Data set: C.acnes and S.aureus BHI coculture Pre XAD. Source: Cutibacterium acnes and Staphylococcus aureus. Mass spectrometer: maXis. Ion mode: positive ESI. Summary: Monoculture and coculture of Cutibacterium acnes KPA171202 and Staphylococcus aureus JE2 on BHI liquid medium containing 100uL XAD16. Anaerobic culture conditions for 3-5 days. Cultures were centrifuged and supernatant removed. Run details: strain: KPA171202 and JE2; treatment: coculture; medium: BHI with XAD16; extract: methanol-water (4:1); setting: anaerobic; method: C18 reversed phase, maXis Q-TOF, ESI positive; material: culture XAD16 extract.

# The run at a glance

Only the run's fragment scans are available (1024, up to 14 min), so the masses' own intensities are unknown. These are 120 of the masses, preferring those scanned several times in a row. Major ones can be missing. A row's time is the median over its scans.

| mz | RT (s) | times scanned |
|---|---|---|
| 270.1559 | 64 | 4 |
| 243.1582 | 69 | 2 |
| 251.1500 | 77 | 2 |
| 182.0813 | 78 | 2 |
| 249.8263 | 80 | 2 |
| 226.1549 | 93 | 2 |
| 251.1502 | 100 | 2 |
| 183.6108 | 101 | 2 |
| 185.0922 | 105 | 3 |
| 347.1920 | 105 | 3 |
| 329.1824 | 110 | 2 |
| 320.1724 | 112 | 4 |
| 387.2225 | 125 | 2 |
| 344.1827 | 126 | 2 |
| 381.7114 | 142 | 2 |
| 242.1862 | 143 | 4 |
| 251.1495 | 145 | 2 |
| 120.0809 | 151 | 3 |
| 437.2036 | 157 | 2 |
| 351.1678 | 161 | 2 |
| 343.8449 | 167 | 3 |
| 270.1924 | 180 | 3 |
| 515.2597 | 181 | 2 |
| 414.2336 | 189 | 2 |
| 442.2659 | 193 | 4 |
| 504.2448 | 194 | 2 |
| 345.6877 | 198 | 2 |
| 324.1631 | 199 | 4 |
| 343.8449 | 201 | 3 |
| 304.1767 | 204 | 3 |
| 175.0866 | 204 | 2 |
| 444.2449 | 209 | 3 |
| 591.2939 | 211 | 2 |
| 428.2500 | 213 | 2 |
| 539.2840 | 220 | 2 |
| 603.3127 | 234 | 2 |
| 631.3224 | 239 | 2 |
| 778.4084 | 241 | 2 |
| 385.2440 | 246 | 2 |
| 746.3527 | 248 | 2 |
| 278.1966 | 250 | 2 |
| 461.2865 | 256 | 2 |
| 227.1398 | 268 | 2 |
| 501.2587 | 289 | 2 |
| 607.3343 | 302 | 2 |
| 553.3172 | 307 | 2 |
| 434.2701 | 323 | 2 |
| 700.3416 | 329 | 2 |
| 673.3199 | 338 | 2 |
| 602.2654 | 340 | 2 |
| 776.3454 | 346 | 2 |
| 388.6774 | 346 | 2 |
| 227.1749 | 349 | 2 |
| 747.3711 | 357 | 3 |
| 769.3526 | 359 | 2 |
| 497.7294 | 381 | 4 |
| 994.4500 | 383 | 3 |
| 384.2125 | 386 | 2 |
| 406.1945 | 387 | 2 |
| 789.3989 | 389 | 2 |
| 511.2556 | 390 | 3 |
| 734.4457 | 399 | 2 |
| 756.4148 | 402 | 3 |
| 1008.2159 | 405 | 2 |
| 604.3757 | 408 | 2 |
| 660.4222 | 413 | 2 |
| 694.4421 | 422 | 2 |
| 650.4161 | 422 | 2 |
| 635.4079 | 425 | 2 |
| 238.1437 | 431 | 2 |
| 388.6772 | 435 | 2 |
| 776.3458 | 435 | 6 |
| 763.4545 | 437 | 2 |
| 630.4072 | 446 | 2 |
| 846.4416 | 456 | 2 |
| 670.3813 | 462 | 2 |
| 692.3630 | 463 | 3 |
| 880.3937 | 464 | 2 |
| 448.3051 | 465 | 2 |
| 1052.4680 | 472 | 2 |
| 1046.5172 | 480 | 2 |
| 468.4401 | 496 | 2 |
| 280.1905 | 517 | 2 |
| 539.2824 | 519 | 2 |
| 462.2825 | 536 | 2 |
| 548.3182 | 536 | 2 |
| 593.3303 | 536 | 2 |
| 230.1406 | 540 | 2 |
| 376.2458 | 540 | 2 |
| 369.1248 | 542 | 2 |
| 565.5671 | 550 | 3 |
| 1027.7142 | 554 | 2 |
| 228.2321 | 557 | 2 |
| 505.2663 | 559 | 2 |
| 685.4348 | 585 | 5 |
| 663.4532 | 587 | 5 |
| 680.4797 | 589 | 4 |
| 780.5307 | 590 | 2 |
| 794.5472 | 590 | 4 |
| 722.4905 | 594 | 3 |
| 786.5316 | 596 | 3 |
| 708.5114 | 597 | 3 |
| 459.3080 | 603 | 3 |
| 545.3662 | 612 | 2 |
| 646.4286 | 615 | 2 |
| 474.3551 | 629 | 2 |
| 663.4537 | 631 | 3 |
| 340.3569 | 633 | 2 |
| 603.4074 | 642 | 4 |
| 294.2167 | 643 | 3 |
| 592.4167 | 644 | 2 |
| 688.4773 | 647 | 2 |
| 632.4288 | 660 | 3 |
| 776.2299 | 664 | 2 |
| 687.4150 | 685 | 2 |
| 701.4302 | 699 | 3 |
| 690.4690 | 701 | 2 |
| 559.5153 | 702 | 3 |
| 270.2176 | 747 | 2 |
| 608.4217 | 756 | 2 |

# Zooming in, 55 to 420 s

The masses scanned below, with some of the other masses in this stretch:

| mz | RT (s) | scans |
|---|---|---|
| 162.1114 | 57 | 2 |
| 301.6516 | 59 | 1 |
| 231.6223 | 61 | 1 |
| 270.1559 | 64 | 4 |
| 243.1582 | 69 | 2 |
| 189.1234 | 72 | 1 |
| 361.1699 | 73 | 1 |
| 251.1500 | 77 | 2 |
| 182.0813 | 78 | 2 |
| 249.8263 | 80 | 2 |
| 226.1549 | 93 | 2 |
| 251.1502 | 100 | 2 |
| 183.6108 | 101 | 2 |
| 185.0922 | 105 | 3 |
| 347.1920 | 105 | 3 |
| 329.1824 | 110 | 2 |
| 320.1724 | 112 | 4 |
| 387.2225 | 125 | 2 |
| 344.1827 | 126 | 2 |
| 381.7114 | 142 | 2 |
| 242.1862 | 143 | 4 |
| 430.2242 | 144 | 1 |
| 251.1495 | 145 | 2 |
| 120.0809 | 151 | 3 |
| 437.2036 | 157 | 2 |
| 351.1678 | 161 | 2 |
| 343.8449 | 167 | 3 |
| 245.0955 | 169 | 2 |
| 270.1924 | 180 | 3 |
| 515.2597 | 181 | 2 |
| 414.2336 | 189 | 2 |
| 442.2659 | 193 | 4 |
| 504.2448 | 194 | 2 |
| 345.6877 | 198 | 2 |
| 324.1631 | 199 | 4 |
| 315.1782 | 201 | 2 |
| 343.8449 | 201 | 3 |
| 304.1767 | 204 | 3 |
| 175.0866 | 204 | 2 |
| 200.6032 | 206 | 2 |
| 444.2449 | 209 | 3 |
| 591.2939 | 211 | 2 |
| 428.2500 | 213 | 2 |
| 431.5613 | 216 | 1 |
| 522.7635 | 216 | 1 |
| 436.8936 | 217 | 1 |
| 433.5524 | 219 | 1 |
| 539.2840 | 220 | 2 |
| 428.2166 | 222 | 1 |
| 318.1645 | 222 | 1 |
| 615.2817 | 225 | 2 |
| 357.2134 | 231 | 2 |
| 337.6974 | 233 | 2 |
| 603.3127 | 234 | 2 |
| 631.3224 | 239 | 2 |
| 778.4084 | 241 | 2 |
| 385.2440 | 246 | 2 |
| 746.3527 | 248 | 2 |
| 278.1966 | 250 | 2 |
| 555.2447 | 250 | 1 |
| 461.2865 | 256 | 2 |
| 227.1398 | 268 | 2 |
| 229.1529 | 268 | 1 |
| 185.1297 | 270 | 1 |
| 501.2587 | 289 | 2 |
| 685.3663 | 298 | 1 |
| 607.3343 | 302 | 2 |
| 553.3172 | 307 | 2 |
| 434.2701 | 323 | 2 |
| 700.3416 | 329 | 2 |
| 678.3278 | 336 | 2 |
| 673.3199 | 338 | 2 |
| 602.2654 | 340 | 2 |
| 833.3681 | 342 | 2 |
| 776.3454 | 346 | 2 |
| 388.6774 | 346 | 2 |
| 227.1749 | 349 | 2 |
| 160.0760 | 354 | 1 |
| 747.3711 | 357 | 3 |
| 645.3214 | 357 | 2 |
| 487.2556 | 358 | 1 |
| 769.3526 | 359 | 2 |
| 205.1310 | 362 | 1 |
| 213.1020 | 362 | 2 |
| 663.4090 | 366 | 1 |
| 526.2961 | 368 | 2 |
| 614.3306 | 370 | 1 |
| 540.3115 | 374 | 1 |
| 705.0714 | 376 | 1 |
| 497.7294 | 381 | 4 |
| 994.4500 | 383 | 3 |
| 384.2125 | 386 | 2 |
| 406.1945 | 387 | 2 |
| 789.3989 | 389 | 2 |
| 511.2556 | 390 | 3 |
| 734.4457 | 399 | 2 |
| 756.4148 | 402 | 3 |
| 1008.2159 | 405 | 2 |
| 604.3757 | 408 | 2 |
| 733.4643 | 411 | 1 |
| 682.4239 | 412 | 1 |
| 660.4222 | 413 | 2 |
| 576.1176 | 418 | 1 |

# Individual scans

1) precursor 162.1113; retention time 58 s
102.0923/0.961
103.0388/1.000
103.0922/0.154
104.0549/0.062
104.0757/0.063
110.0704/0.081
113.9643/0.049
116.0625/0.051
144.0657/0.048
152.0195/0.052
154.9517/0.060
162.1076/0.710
Neutral losses: C3H9N to 103.0388. Fragments with one fitting formula: 103.0388 C4H7O3+. No confident formula. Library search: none.

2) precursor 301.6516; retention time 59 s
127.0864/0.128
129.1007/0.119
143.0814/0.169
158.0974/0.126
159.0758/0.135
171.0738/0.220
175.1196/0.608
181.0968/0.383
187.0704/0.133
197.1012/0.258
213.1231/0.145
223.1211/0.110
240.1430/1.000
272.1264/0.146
No confident formula. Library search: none.

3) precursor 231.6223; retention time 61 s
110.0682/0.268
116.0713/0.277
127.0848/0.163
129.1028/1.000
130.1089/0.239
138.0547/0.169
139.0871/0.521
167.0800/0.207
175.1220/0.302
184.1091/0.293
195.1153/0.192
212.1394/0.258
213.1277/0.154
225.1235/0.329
No confident formula. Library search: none.

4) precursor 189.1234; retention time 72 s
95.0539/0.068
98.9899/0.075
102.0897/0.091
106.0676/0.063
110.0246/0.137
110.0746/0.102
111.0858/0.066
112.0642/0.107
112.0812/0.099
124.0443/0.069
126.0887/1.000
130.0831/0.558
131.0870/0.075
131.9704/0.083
Ion formula probably C8H17N2O3+. Much of the strong signal is not assigned to this ion.

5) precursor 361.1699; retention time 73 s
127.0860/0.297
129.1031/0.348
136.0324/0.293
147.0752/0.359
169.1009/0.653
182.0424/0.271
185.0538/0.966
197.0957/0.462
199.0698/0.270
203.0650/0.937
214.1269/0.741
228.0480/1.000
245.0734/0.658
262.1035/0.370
Ion formula probably C14H25N4O7+. This scan alone may not settle the call.

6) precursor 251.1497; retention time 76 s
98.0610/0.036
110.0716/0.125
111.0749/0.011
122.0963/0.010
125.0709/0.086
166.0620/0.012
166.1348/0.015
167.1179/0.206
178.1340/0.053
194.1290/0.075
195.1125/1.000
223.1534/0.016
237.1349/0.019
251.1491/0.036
Likely formula C12H18N4O2 ([M+H]+, ion C12H19N4O2+). Confidence 0.85.
Candidates for C12H18N4O2 [M+H]+, with the chance of each:
  Cyclo(histidyl-leucyl), CC(C)CC1NC(=O)C(Cc2cnc[nH]2)NC1=O, p=0.37
  other, p=0.63
Fragment ions:
  110.0716 C5H8N3+
  125.0709 C6H9N2O+
  167.1179 C9H15N2O+ loss of C3H4N2O
  178.1340 C10H16N3+ loss of C2H3NO2
  194.1290 C10H16N3O+ loss of C2H3NO
  195.1125 C10H15N2O2+ loss of C2H4N2
  251.1491 C12H19N4O2+ precursor

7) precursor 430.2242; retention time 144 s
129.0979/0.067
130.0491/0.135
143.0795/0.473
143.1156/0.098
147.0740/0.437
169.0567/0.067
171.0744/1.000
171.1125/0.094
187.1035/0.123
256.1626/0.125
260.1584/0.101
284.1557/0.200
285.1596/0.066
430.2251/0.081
Fragments with one fitting formula: 171.1125 C8H15N2O2+. No confident formula. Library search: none.

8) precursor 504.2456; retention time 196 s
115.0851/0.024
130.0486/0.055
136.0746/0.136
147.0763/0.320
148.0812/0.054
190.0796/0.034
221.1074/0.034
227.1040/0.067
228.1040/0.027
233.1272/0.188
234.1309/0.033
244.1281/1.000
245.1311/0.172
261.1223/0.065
Composition C24H34N5O7+; not identified further.

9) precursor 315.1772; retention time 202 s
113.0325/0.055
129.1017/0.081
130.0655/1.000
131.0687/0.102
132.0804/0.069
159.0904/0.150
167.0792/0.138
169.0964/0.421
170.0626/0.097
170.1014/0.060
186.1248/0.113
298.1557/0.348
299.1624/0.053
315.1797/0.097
Fragments with one fitting formula: 132.0804 C9H10N+. No confident formula. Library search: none.

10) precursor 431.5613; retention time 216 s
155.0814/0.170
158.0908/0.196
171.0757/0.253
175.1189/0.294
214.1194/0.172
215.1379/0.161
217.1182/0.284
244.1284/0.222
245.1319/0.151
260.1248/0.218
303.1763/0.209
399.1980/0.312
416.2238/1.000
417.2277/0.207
Fragments with one fitting formula: 171.0757 C7H11N2O3+, 155.0814 C7H11N2O2+. No confident formula. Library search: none.

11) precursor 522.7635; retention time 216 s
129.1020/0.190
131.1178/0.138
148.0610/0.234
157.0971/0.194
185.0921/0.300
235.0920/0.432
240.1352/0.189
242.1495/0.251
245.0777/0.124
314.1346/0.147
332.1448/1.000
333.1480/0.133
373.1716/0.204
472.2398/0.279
Fragments with one fitting formula: 157.0971 C7H13N2O2+, 131.1178 C6H15N2O+, 129.1020 C6H13N2O+. No confident formula. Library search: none.

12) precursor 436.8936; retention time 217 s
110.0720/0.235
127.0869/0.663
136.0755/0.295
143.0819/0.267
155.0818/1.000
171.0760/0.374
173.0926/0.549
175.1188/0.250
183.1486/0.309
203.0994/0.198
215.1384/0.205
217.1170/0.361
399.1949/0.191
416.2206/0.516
Fragments with one fitting formula: 173.0926 C7H13N2O3+, 171.0760 C7H11N2O3+, 155.0818 C7H11N2O2+, 143.0819 C6H11N2O2+, 136.0755 C8H10NO+, 127.0869 C6H11N2O+. No confident formula. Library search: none.

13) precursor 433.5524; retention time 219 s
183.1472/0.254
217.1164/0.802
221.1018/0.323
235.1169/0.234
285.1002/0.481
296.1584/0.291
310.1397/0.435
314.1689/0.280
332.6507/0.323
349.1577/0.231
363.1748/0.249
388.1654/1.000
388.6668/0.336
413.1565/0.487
No confident formula. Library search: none.

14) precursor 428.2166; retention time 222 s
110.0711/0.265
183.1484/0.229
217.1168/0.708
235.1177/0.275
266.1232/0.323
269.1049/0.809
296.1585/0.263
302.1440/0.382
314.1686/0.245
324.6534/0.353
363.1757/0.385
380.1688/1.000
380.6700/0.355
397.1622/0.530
Fragments with one fitting formula: 110.0711 C5H8N3+. No confident formula. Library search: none.

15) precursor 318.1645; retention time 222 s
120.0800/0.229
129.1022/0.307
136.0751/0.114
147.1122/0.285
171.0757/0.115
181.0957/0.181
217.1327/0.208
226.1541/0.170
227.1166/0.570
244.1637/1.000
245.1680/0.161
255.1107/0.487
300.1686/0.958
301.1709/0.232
Neutral losses: C2H2O3 to 244.1637. Fragments with one fitting formula: 147.1122 C6H15N2O2+, 129.1022 C6H13N2O+. No confident formula. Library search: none.

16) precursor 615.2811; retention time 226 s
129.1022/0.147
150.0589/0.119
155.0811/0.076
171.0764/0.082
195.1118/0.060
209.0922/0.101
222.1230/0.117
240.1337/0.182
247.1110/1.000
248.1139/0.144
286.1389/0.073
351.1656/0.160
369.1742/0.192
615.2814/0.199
Likely formula C26H42N6O9S ([M+H]+, ion C26H43N6O9S+). Confidence 0.89. Class: Polypeptides.
Candidates for C26H42N6O9S [M+H]+, with the chance of each:
  CSCCC(NC(=O)C1CCCN1C(=O)C(CCC(=O)O)NC(=O)C(CCCCN)NC(=O)C1CCC(=O)N1)C(=O)O (in silico), p=0.23
  other, p=0.77
Fragment ions:
  129.1022 C6H13N2O+
  150.0589 C5H12NO2S+
  155.0811 C7H11N2O2+
  171.0764 C7H11N2O3+
  209.0922 C10H13N2O3+
  222.1230 C11H16N3O2+
  240.1337 C11H18N3O3+
  286.1389 C12H20N3O5+
  615.2814 C26H43N6O9S+ precursor

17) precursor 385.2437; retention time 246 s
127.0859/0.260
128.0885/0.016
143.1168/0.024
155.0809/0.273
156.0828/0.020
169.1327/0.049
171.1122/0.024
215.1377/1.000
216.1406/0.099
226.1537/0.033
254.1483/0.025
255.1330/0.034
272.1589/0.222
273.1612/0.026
Composition C18H33N4O5+; not identified further. This scan alone may not settle the call.

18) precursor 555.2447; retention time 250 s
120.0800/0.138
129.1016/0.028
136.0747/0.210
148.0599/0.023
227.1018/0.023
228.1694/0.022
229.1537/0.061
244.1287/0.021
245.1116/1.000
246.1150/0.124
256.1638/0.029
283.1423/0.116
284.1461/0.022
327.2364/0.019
Composition C28H35N4O8+; not identified further.

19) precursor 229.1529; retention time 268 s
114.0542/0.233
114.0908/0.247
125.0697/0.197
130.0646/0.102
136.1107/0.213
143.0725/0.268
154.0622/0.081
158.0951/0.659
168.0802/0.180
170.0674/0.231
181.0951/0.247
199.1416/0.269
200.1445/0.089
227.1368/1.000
Neutral losses: CH2O to 199.1416. No confident formula. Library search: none.

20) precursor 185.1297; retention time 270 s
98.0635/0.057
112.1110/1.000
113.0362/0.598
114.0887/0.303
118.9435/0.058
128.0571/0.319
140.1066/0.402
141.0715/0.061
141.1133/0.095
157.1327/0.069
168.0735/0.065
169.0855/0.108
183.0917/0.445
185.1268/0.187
Fragments with one fitting formula: 140.1066 C8H14NO+. No confident formula. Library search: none.

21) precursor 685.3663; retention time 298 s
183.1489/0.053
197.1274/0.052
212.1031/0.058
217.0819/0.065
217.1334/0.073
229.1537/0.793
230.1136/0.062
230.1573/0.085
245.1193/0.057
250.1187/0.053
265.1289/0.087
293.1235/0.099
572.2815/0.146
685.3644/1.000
No confident formula. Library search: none.

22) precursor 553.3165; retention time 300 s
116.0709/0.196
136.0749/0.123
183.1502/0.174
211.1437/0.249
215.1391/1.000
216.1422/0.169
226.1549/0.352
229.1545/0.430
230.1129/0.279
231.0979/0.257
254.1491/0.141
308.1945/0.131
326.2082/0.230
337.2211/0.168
Fragments with one fitting formula: 116.0709 C5H10NO2+. No confident formula. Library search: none.

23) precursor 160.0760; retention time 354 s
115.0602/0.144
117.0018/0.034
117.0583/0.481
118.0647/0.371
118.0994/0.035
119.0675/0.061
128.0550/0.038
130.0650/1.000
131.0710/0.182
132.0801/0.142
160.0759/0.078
Ion formula probably C10H10NO+. The call may need more than this one scan. Confidence 0.74.
Fragment ions:
  118.0647 C8H8N+ loss of C2H2O
  130.0650 C9H8N+ loss of CH2O
  132.0801 C9H10N+ loss of CO
  160.0759 C10H10NO+ precursor

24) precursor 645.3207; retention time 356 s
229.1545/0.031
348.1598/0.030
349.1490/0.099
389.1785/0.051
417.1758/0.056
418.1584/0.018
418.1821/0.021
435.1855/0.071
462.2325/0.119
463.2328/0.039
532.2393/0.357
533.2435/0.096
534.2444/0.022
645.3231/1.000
Likely formula C29H46N6O9 ([M+Na]+, ion C29H46N6NaO9+). Confidence 0.74.
Fragment ions:
  229.1545 C11H21N2O3+
  348.1598 C22H22NO3+
  435.1855 C18H28N4NaO7+
  462.2325 C20H33N5NaO6+
  645.3231 C29H46N6NaO9+ precursor

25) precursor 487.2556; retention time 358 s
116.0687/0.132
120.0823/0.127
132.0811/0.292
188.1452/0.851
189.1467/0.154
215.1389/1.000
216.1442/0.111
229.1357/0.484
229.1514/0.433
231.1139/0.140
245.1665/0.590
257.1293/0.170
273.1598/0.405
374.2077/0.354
Ion formula probably C25H35N4O6+.

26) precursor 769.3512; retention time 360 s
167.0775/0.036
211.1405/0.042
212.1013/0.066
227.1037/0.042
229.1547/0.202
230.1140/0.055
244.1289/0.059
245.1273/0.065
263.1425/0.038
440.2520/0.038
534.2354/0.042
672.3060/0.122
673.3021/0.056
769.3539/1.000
Likely formula C39H50N6O9 ([M+Na]+, ion C39H50N6NaO9+). Another ion of the same compound would help confirm this. Confidence 0.71.
Fragment ions:
  211.1405 C6H19N4O4+
  229.1547 C11H21N2O3+
  230.1140 C9H16N3O4+
  244.1289 C10H18N3O4+
  245.1273 C12H15N5O+•
  263.1425 C19H19O+
  769.3539 C39H50N6NaO9+ precursor

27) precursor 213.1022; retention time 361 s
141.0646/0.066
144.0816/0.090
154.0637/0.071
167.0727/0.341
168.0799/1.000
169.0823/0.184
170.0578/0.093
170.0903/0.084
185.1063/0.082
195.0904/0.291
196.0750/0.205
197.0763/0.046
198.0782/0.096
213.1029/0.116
Ion formula probably C13H13N2O+. The call may need more than this one scan. Confidence 0.75.
Fragment ions:
  144.0816 C10H10N+ loss of C3H3NO
  167.0727 C12H9N+•
  168.0799 C12H10N+ loss of CH3NO
  196.0750 C13H10NO+ loss of NH3
  213.1029 C13H13N2O+ precursor

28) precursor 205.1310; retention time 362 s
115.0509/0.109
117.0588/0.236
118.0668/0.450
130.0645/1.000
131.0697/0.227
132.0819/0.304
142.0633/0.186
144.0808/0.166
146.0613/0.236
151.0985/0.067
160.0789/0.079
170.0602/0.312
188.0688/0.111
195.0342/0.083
Fragments with one fitting formula: 130.0645 C9H8N+. No confident formula. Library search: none.

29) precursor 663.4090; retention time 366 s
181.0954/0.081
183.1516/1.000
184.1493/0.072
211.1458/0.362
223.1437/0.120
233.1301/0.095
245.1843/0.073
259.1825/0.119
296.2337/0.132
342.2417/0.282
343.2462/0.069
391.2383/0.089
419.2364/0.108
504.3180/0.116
Likely formula C33H54N6O8 ([M+H]+, ion C33H55N6O8+).

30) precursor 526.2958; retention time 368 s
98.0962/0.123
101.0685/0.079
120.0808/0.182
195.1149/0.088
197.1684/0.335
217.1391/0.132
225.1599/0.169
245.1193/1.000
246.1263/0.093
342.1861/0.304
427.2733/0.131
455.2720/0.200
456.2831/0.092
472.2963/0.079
Fragments with one fitting formula: 120.0808 C8H10N+, 98.0962 C6H12N+. No confident formula. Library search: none.

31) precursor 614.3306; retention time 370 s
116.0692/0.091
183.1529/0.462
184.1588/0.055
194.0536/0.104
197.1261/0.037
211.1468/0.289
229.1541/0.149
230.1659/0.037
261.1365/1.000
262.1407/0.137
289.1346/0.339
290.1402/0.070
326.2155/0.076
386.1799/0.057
Ion formula probably C30H44N7O7+. Confidence 0.57.
Fragment ions:
  229.1541 C11H21N2O3+
  261.1365 C15H19NO3+•
  289.1346 C19H17N2O+
  326.2155 C10H28N7O5+

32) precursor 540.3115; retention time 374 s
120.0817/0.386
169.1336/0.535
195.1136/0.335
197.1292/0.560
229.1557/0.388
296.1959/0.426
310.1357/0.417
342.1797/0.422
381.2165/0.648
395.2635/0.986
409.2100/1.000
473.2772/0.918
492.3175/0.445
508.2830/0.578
Fragments with one fitting formula: 169.1336 C9H17N2O+. No confident formula. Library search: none.

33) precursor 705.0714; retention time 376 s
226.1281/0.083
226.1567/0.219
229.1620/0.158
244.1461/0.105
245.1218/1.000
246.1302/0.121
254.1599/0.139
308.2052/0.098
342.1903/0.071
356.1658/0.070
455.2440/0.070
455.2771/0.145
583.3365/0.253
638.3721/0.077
Ranked ion formulas (unconfirmed): C17H31N4O20P2S+, score 0.15. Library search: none.

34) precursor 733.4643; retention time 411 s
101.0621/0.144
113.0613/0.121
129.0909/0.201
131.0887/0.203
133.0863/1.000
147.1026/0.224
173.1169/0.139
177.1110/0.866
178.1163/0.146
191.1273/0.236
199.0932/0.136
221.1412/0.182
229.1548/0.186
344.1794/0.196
Fragments with one fitting formula: 133.0863 C6H13O3+, 129.0909 C7H13O2+. No confident formula. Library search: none.

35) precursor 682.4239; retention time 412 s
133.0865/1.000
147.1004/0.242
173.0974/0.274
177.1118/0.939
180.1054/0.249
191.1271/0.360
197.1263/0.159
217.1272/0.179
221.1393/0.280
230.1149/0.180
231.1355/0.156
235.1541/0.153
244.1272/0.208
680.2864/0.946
Ion formula probably C29H64NO16+. The call may need more than this one scan.

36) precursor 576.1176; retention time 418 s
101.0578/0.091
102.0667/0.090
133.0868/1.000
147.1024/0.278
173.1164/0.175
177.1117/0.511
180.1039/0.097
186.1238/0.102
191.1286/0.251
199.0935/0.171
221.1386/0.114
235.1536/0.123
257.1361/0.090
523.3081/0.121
No confident formula. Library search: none.

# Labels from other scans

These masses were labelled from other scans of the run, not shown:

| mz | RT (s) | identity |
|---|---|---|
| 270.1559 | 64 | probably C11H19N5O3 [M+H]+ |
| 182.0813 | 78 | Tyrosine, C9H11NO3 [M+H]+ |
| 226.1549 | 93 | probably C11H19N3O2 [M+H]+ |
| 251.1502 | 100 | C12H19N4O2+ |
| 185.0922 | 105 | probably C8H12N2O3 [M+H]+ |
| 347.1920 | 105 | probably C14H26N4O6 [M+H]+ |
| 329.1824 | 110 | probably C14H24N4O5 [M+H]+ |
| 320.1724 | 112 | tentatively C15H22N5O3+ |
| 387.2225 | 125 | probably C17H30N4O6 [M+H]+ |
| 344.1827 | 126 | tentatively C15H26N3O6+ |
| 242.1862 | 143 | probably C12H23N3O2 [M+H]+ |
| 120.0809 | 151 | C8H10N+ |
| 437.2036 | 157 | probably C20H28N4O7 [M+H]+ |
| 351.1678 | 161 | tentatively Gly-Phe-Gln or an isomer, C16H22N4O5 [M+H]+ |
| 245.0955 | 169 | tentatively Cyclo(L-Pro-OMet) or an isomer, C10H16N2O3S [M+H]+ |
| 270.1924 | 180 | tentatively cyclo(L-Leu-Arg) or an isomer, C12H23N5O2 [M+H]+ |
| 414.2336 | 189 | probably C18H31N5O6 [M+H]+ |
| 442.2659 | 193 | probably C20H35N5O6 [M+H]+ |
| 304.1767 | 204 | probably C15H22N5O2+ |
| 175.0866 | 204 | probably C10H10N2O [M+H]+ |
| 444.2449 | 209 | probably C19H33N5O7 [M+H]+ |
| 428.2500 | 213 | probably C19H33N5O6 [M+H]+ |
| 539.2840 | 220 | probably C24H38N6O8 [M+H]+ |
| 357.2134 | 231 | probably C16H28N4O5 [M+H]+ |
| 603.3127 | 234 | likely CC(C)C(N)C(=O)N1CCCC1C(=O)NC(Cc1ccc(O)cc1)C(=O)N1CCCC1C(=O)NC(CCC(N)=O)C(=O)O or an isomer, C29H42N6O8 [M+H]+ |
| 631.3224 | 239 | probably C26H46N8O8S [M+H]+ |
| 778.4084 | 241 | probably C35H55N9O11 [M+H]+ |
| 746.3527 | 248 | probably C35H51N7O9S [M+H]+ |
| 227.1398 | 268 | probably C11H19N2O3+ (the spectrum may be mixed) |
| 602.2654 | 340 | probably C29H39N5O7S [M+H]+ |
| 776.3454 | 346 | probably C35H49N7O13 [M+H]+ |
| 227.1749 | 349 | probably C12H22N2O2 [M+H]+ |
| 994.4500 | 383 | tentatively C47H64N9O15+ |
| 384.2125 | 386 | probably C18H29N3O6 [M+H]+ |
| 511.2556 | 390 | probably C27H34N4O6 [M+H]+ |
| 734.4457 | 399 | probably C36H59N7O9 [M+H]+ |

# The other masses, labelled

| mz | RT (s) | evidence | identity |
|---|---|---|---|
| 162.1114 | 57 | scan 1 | unassigned |
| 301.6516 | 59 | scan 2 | unassigned |
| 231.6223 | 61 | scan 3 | unassigned |
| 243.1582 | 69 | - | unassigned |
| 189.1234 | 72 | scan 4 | tentatively C8H17N2O3+ (the spectrum may be mixed) |
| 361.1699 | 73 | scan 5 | tentatively C14H25N4O7+ |
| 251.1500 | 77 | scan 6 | probably C12H18N4O2 [M+H]+ |
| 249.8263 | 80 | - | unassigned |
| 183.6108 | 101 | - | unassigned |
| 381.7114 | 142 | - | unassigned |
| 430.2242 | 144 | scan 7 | unassigned |
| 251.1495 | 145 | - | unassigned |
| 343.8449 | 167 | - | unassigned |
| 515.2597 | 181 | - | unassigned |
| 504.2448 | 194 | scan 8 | probably C24H34N5O7+ |
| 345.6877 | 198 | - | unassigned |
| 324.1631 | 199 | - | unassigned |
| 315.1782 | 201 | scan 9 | unassigned |
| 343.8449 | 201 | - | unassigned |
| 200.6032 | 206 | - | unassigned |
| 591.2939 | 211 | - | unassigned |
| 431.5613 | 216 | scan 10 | unassigned |
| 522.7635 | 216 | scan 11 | unassigned |
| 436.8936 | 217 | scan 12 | unassigned |
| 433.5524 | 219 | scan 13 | unassigned |
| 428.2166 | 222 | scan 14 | unassigned |
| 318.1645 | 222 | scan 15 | unassigned |
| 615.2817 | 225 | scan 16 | probably C26H42N6O9S [M+H]+ |
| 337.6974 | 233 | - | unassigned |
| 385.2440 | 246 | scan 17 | probably C18H33N4O5+ |
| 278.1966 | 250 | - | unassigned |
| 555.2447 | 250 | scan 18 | probably C28H35N4O8+ |
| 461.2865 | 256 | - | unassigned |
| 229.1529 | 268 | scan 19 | unassigned |
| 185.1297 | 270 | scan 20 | unassigned |
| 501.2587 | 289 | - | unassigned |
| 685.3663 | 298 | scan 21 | unassigned |
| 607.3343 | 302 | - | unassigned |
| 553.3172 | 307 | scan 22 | unassigned |
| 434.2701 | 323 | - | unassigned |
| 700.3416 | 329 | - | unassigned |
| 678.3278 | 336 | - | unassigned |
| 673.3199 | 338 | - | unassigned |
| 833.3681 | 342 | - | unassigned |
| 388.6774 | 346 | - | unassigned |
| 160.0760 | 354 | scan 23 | tentatively C10H10NO+ |
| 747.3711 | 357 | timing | probably [M+H]+ of the molecule that gives 769.3526 (C39H50N6O9) |
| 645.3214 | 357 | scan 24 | probably C29H46N6O9 [M+Na]+ |
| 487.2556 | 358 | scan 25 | tentatively C25H35N4O6+ |
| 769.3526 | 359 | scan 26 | probably C39H50N6O9 [M+Na]+ |
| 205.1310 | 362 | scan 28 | unassigned |
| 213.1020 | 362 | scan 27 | tentatively C13H13N2O+ |
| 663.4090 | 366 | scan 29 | probably C33H54N6O8 [M+H]+ |
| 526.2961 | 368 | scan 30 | unassigned |
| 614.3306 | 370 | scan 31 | tentatively C30H44N7O7+ |
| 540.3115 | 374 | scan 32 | unassigned |
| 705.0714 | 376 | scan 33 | unassigned |
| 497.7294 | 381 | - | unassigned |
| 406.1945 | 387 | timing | probably [M+Na]+ of the molecule that gives 384.2125 (C18H29N3O6) |
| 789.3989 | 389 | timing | probably [2M+Na]+ of the molecule that gives 384.2125 (C18H29N3O6) |
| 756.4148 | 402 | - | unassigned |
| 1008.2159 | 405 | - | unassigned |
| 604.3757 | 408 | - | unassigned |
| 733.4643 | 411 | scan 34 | unassigned |
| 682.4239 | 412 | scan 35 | tentatively C29H64NO16+ |
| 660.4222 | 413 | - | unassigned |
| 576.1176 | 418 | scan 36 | unassigned |

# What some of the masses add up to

- At 359 s, 2 masses probably come from one molecule, C39H50N6O9: 769.3526 [M+Na]+ and 747.3711 [M+H]+.
- At 386 s, 3 masses probably come from one molecule, C18H29N3O6: 384.2125 [M+H]+, 406.1945 [M+Na]+ and 789.3989 [2M+Na]+.